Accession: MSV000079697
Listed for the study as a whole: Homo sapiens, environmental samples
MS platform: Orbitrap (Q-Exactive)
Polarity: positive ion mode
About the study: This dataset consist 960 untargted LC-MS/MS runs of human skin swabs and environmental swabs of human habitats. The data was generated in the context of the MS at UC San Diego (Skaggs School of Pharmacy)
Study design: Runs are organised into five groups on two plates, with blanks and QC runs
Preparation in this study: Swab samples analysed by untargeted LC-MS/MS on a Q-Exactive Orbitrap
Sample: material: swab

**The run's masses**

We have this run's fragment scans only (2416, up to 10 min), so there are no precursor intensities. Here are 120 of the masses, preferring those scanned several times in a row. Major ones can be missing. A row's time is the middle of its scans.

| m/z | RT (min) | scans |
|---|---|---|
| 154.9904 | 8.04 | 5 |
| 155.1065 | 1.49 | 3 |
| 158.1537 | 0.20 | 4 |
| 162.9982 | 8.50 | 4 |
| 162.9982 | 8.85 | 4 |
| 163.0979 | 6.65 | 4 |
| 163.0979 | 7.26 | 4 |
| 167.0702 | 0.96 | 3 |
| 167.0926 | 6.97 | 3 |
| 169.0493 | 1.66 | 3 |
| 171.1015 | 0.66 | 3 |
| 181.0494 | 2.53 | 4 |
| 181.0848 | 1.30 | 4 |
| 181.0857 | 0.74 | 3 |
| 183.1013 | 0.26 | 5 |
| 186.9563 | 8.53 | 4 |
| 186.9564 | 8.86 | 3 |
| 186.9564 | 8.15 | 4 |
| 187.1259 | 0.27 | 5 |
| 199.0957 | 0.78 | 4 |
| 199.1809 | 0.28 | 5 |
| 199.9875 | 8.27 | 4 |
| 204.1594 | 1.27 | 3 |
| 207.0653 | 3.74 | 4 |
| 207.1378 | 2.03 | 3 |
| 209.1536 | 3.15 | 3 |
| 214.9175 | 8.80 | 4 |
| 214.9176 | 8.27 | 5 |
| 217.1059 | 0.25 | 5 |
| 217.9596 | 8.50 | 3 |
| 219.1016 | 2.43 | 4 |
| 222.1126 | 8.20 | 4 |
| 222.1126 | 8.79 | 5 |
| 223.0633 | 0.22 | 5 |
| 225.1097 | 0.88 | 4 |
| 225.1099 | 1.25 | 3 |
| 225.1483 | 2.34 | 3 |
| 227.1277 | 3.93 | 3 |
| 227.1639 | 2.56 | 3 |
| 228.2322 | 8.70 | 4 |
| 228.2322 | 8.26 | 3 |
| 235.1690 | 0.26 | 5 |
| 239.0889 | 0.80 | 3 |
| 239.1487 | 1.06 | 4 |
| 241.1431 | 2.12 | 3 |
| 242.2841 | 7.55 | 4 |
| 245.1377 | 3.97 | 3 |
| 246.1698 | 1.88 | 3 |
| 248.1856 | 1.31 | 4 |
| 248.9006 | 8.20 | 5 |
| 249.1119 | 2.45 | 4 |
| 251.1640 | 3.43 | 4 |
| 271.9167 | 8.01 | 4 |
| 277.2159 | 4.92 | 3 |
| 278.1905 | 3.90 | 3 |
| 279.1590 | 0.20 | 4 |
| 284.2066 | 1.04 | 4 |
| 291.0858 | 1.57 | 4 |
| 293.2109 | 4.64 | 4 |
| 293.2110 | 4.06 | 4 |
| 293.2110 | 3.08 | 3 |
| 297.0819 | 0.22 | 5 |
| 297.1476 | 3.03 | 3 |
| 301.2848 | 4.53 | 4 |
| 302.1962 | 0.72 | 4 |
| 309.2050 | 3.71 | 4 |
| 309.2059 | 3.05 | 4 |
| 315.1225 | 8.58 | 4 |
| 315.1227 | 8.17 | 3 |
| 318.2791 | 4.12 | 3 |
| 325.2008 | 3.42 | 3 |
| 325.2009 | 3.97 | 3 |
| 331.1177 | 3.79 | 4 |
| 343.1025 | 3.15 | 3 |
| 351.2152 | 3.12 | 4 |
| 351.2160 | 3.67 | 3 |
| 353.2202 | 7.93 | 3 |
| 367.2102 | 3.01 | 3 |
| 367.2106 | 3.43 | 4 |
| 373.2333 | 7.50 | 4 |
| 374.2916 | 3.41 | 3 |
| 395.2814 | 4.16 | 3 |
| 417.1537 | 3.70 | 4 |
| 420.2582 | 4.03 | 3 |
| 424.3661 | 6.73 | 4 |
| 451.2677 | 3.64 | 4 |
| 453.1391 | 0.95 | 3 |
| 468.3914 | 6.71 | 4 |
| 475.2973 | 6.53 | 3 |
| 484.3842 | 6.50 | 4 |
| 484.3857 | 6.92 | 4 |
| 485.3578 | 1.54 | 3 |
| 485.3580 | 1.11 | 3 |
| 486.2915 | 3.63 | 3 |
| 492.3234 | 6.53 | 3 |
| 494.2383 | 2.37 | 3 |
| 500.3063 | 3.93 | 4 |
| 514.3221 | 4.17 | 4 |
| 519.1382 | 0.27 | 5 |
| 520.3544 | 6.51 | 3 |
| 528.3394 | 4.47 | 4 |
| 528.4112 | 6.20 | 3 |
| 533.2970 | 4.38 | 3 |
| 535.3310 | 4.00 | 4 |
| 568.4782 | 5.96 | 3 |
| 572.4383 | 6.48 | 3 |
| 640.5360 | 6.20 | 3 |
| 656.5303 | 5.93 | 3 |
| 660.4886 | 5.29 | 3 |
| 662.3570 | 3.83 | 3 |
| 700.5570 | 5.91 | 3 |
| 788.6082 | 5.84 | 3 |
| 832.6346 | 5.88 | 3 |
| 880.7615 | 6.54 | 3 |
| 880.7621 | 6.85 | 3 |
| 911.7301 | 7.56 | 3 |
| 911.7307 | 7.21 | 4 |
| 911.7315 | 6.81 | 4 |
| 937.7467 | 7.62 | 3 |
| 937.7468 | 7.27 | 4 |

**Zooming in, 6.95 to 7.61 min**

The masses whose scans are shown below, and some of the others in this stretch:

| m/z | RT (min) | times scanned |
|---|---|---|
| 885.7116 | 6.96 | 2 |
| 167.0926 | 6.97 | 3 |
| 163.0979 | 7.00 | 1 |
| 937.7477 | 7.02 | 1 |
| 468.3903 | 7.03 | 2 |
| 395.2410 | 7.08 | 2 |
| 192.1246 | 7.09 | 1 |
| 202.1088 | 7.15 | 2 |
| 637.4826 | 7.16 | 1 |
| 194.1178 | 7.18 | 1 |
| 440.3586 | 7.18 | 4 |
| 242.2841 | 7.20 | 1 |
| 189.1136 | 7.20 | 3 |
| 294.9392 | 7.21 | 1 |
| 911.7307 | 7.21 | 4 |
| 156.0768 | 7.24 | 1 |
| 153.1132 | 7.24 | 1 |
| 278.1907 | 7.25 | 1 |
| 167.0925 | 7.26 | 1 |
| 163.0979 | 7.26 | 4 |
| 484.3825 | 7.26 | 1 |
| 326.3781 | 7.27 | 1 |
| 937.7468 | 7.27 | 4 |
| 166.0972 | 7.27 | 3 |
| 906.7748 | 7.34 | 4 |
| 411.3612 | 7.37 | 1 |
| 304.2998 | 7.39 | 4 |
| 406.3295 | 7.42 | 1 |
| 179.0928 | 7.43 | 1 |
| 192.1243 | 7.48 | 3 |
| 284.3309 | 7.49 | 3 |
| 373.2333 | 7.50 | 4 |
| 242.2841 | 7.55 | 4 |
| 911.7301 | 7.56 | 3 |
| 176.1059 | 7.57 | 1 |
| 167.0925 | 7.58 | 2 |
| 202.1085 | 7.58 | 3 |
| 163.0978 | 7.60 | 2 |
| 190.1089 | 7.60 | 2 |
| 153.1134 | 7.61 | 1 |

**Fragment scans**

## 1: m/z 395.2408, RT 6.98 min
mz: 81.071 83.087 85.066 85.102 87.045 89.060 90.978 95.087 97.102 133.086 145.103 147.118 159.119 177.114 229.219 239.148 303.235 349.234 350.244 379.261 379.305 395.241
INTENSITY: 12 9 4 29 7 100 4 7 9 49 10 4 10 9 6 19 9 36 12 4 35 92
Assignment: Best ion formula, uncertain: C20H36NaO6+. This scan alone may not settle the call. Estimated probability 0.71.
Peaks: 85.066 C5H9O+ | 85.102 C6H13+ | 87.045 C4H7O2+ | 89.060 C4H9O2+ | 133.086 C6H13O3+ | 147.118 C11H15+ | 239.148 C10H23O6+ | 349.234 C19H34NaO4+ loss of CH2O2 | 395.241 C20H36NaO6+ (precursor)

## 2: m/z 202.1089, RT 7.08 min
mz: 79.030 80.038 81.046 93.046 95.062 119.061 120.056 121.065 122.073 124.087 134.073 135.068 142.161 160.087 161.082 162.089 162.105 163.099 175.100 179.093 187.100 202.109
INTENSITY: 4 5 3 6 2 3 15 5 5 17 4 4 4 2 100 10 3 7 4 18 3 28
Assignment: The ion is C10H12N5+. This scan alone may not settle the call. Estimated probability 0.96.
Peaks: 120.056 C6H6N3+ loss of C4H6N2 | 124.087 C6H10N3+ loss of C4H2N2 | 161.082 C8H9N4+ loss of C2H3N | 163.099 C8H11N4+ loss of C2HN | 202.109 C10H12N5+ (precursor)

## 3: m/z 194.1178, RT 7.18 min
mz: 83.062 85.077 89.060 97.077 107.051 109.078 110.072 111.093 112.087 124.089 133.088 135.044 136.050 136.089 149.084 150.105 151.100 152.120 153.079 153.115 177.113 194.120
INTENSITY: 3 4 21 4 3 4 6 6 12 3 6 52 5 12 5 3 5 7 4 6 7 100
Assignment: Losses from the precursor: C3H9N to 135.044. Low-mass fragments fit 89.060 C4H9O2+, 85.077 C4H9N2+. No formula scored well. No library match.

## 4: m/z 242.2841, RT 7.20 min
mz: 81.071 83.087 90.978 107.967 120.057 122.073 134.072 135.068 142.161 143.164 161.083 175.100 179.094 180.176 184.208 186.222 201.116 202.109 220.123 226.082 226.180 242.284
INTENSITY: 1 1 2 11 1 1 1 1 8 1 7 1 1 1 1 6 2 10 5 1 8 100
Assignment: The ion is C16H36N+.

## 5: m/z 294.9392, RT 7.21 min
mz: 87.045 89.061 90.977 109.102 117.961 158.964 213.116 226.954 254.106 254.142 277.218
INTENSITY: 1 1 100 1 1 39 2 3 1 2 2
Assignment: Reads as salt cluster ion. Estimated probability 0.80.

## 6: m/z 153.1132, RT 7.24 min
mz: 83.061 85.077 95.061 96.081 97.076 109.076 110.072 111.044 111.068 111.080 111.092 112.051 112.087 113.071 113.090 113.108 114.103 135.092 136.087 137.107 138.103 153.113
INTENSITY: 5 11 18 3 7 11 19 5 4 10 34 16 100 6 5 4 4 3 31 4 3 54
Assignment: The ion is C7H13N4+. Estimated probability 1.00.
Peaks: 83.061 C4H7N2+ loss of C3H6N2 | 85.077 C4H9N2+ loss of C3H4N2 | 95.061 C5H7N2+ loss of C2H6N2 | 97.076 C5H9N2+ loss of C2H4N2 | 109.076 C6H9N2+ loss of CH4N2 | 110.072 C5H8N3+ loss of C2H5N | 111.092 C6H11N2+ loss of CH2N2 | 112.087 C5H10N3+ loss of C2H3N | 136.087 C7H10N3+ loss of NH3 | 153.113 C7H13N4+ (precursor)

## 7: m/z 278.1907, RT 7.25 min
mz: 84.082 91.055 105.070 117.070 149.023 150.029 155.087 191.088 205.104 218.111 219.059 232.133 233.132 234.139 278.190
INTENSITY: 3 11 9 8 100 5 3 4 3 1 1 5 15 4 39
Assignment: The ion is C20H24N+. Much of the strong signal is not assigned to this ion.

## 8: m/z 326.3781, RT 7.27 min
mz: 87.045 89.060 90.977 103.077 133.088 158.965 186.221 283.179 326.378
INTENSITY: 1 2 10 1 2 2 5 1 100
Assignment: Best ion formula, uncertain: C22H48N+.

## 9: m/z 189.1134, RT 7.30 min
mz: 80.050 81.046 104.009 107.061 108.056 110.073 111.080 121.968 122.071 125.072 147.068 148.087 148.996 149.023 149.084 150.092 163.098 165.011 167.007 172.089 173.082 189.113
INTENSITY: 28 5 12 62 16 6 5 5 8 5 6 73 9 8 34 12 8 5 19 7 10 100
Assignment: Best ion formula, uncertain: C10H13N4+. Estimated probability 0.88.
Peaks: 80.050 C5H6N+ | 107.061 C6H7N2+ loss of C4H6N2 | 108.056 C5H6N3+ loss of C5H7N | 122.071 C6H8N3+ loss of C4H5N | 148.087 C8H10N3+ loss of C2H3N | 163.098 C8H11N4+ loss of C2H2 | 173.082 C9H9N4+ loss of CH4 | 189.113 C10H13N4+ (precursor)

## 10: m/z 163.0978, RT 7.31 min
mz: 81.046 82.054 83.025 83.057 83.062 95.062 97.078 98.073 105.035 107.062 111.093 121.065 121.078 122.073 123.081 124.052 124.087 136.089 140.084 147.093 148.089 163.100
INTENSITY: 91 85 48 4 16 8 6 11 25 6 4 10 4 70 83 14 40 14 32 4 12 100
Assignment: The ion at 82.054 would be the monomer if this is a proton-bound dimer. Low-mass fragments fit 124.087 C6H10N3+, 123.081 C8H11O+, 121.065 C8H9O+. No formula scored well. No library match.

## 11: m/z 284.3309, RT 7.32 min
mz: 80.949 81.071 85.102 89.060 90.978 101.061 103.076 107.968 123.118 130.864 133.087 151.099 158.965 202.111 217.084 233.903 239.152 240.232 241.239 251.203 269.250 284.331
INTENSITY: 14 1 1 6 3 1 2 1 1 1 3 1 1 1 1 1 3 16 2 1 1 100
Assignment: The ion is C19H42N+. This scan alone may not settle the call.

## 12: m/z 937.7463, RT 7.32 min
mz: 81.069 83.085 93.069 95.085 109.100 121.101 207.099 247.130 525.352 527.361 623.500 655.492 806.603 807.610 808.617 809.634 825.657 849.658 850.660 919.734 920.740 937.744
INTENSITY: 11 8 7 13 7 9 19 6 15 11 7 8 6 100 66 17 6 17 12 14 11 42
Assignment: Ion C57H102NaO8+, likely [M+Na]+ of C57H102O8; structure open. Estimated probability 0.86.
Peaks: 81.069 C6H9+ | 83.085 C6H11+ | 93.069 C7H9+ | 95.085 C7H11+ | 121.101 C9H13+ | 207.099 C10H16NaO3+ | 247.130 C13H20NaO3+ | 623.500 C39H68NaO4+ | 807.610 C49H84NaO7+ | 808.617 C49H85NaO7+• | 825.657 C50H90NaO7+ | 849.658 C52H90NaO7+ loss of C5H12O | 919.734 C57H100NaO7+ loss of H2O | 937.744 C57H102NaO8+ (precursor)

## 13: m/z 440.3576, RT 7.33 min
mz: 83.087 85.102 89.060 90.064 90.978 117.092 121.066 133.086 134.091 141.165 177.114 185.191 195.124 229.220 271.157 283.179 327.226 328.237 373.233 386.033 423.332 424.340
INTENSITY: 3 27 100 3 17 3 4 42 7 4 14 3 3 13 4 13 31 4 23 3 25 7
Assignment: Ion C22H50NO7+, likely [M+NH4]+ of C22H46O7; structure open. Estimated probability 0.85. Likely class: Organooxygen compounds.
Possible structures for C22H46O7 [M+NH4]+ (probability): CCCCCCCCCCOCCOCCOCCOCCOCCOCCO 32% | CC(C)CCCCCCCOCCOCCOCCOCCOCCOCCO 4% | none of these 64%
Peaks: 85.102 C6H13+ | 89.060 C4H9O2+ | 133.086 C6H13O3+ | 177.114 C11H15NO+• | 423.332 C22H47O7+ loss of NH3

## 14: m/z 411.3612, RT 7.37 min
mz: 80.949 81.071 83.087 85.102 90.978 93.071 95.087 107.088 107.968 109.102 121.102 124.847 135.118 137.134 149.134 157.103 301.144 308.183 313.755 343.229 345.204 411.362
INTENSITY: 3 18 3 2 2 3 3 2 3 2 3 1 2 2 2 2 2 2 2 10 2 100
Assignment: The ion is C29H47O+. This scan alone may not settle the call.

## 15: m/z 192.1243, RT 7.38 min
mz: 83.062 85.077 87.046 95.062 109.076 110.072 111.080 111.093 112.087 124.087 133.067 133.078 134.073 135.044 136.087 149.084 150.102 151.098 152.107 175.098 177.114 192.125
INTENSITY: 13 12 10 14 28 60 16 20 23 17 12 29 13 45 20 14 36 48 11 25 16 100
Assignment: The ion is C9H14N5+. Estimated probability 0.96.
Peaks: 109.076 C6H9N2+ loss of C3H5N3 | 110.072 C5H8N3+ loss of C4H6N2 | 112.087 C5H10N3+ loss of C4H4N2 | 124.087 C6H10N3+ loss of C3H4N2 | 136.087 C7H10N3+ loss of C2H4N2 | 150.102 C8H12N3+ loss of CH2N2 | 151.098 C7H11N4+ loss of C2H3N | 175.098 C9H11N4+ loss of NH3 | 192.125 C9H14N5+ (precursor)

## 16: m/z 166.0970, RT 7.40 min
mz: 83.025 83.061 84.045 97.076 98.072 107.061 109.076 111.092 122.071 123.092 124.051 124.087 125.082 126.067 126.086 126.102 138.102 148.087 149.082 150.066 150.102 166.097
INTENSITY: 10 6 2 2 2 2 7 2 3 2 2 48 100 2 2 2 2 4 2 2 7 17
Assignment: Best ion formula, uncertain: C8H12N3O+. This scan alone may not settle the call.

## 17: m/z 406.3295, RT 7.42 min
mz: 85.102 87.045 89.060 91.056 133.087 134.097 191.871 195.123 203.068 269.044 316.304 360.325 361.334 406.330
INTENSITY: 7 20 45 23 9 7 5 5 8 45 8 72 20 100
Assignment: Best ion formula, uncertain: C23H45NNaO3+. This scan alone may not settle the call. Estimated probability 0.70.
Peaks: 85.102 C6H13+ | 134.097 C9H12N+ | 360.325 C22H43NNaO+ loss of CH2O2 | 406.330 C23H45NNaO3+ (precursor)

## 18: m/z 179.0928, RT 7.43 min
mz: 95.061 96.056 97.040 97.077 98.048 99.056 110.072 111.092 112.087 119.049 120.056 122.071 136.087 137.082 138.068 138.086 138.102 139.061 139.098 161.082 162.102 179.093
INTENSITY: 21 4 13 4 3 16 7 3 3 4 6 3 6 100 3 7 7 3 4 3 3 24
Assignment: The ion is C8H11N4O+. Estimated probability 0.96.
Peaks: 95.061 C5H7N2+ loss of C3H4N2O | 97.040 C4H5N2O+ loss of C4H6N2 | 99.056 C4H7N2O+ loss of C4H4N2 | 110.072 C5H8N3+ loss of C3H3NO | 120.056 C6H6N3+ loss of C2H5NO | 136.087 C7H10N3+ loss of HNCO | 137.082 C6H9N4+ loss of C2H2O | 179.093 C8H11N4O+ (precursor)

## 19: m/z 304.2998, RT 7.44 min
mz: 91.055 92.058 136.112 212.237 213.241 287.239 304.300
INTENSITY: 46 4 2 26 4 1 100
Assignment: The ion is C21H38N+. Estimated probability 1.00. Likely class: Benzene and substituted derivatives.
Peaks: 91.055 C7H7+ | 136.112 C9H14N+ | 212.237 C14H30N+ loss of C7H8 | 304.300 C21H38N+ (precursor)

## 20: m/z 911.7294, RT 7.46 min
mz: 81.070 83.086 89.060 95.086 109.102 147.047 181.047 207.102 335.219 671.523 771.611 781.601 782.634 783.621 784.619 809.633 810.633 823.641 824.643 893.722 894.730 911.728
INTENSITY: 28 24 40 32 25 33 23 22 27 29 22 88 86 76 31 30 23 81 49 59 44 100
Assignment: Best ion formula, uncertain: C55H100NaO8+. Another ion of the same compound would help confirm this.

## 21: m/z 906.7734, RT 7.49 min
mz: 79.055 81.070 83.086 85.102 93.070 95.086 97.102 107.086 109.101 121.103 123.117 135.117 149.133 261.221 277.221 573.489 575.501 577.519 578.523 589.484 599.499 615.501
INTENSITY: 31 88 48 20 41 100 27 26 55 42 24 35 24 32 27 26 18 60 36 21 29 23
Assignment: Best ion formula, uncertain: C55H104NO8+.
Peaks: 79.055 C6H7+ | 81.070 C6H9+ | 83.086 C6H11+ | 85.102 C6H13+ | 93.070 C7H9+ | 95.086 C7H11+ | 97.102 C7H13+ | 107.086 C8H11+ | 109.101 C8H13+ | 123.117 C9H15+ | 135.117 C10H15+ | 149.133 C11H17+ | 261.221 C18H29O+ | 573.489 C37H65O4+ | 577.519 C37H69O4+ | 589.484 C37H65O5+

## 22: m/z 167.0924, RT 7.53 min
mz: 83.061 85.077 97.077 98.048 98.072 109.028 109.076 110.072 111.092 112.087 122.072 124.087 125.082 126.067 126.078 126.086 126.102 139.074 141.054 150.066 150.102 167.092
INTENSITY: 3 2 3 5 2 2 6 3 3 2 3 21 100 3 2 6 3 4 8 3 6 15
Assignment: Ion C7H11N4O+, likely [M+H]+ of C7H10N4O; structure open. Estimated probability 0.93. Likely class: Organonitrogen compounds.
Possible structures for C7H10N4O [M+H]+ (probability): CC(=O)Nc1nc(C)nc(C)n1 (in silico) 6% | CC(=O)Nc1nnc(C)c(C)n1 (in silico) 5% | N-[6-(methylamino)pyrimidin-4-yl]acetamide, CNc1cc(NC(C)=O)ncn1 4% | none of these 85%
Peaks: 109.076 C6H9N2+ loss of CH2N2O | 124.087 C6H10N3+ loss of HNCO | 125.082 C5H9N4+ loss of C2H2O | 167.092 C7H11N4O+ (precursor)

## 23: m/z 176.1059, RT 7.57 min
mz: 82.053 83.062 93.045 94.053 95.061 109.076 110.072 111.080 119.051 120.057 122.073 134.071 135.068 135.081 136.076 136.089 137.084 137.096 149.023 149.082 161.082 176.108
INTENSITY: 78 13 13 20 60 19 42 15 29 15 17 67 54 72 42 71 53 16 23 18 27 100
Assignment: Low-mass fragments fit 161.082 C8H9N4+, 149.082 C7H9N4+, 137.096 C9H13O+, 136.076 C8H10NO+, 135.081 C9H11O+, 134.071 C7H8N3+, 110.072 C5H8N3+, 109.076 C6H9N2+. No formula scored well. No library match.

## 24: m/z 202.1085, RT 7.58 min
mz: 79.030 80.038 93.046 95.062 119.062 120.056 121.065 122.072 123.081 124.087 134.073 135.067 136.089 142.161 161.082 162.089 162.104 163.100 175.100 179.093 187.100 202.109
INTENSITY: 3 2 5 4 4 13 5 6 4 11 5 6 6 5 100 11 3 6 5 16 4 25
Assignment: Best ion formula, uncertain: C10H12N5+. This scan alone may not settle the call. Estimated probability 0.84.
Peaks: 120.056 C6H6N3+ loss of C4H6N2 | 122.072 C6H8N3+ loss of C4H4N2 | 124.087 C6H10N3+ loss of C4H2N2 | 135.067 C6H7N4+ loss of C4H5N | 161.082 C8H9N4+ loss of C2H3N | 162.089 C8H10N4+• | 202.109 C10H12N5+ (precursor)

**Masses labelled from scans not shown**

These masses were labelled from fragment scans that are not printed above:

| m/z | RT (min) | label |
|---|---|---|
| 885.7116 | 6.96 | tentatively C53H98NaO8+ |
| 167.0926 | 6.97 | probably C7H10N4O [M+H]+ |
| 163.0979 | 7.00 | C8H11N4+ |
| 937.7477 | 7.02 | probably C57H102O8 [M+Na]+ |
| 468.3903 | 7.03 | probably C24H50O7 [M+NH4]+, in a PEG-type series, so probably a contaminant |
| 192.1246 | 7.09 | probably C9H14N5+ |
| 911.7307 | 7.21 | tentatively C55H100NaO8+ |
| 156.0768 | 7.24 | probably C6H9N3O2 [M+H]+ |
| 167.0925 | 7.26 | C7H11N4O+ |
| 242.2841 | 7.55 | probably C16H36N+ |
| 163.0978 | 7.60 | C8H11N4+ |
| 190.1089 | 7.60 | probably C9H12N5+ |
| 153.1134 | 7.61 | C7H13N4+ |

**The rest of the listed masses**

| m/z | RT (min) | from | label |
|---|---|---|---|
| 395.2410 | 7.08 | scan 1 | tentatively C20H36NaO6+ |
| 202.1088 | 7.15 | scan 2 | probably C10H12N5+ |
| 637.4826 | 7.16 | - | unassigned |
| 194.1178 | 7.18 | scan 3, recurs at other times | unassigned (perhaps background, or a peak's tail) |
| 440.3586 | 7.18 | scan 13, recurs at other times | probably C22H46O7 [M+NH4]+ (perhaps background, or a peak's tail) |
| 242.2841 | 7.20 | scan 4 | probably C16H36N+ |
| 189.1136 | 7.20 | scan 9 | tentatively C10H13N4+ |
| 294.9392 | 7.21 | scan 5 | probably a salt cluster ion |
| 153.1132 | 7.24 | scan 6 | C7H13N4+ |
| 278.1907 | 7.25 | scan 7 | probably C20H24N+ (the spectrum may be mixed) |
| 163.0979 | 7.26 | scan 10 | unassigned |
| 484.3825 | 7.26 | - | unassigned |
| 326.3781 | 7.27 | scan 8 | tentatively C22H48N+ |
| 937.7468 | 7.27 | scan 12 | probably C57H102O8 [M+Na]+ |
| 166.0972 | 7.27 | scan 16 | tentatively C8H12N3O+ |
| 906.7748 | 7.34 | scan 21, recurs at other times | tentatively C55H104NO8+ (perhaps background, or a peak's tail) |
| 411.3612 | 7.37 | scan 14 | probably C29H47O+ |
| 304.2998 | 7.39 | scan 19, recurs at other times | C21H38N+ (perhaps background, or a peak's tail) |
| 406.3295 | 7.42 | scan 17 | tentatively C23H45NNaO3+ |
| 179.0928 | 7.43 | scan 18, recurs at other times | C8H11N4O+ (perhaps background, or a peak's tail) |
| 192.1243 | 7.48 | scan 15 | C9H14N5+ |
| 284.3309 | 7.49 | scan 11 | probably C19H42N+ |
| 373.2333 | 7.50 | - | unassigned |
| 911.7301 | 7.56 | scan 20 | tentatively C55H100NaO8+ |
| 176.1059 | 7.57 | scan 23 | unassigned |
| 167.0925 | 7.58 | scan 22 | probably C7H10N4O [M+H]+ |
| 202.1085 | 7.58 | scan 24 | tentatively C10H12N5+ |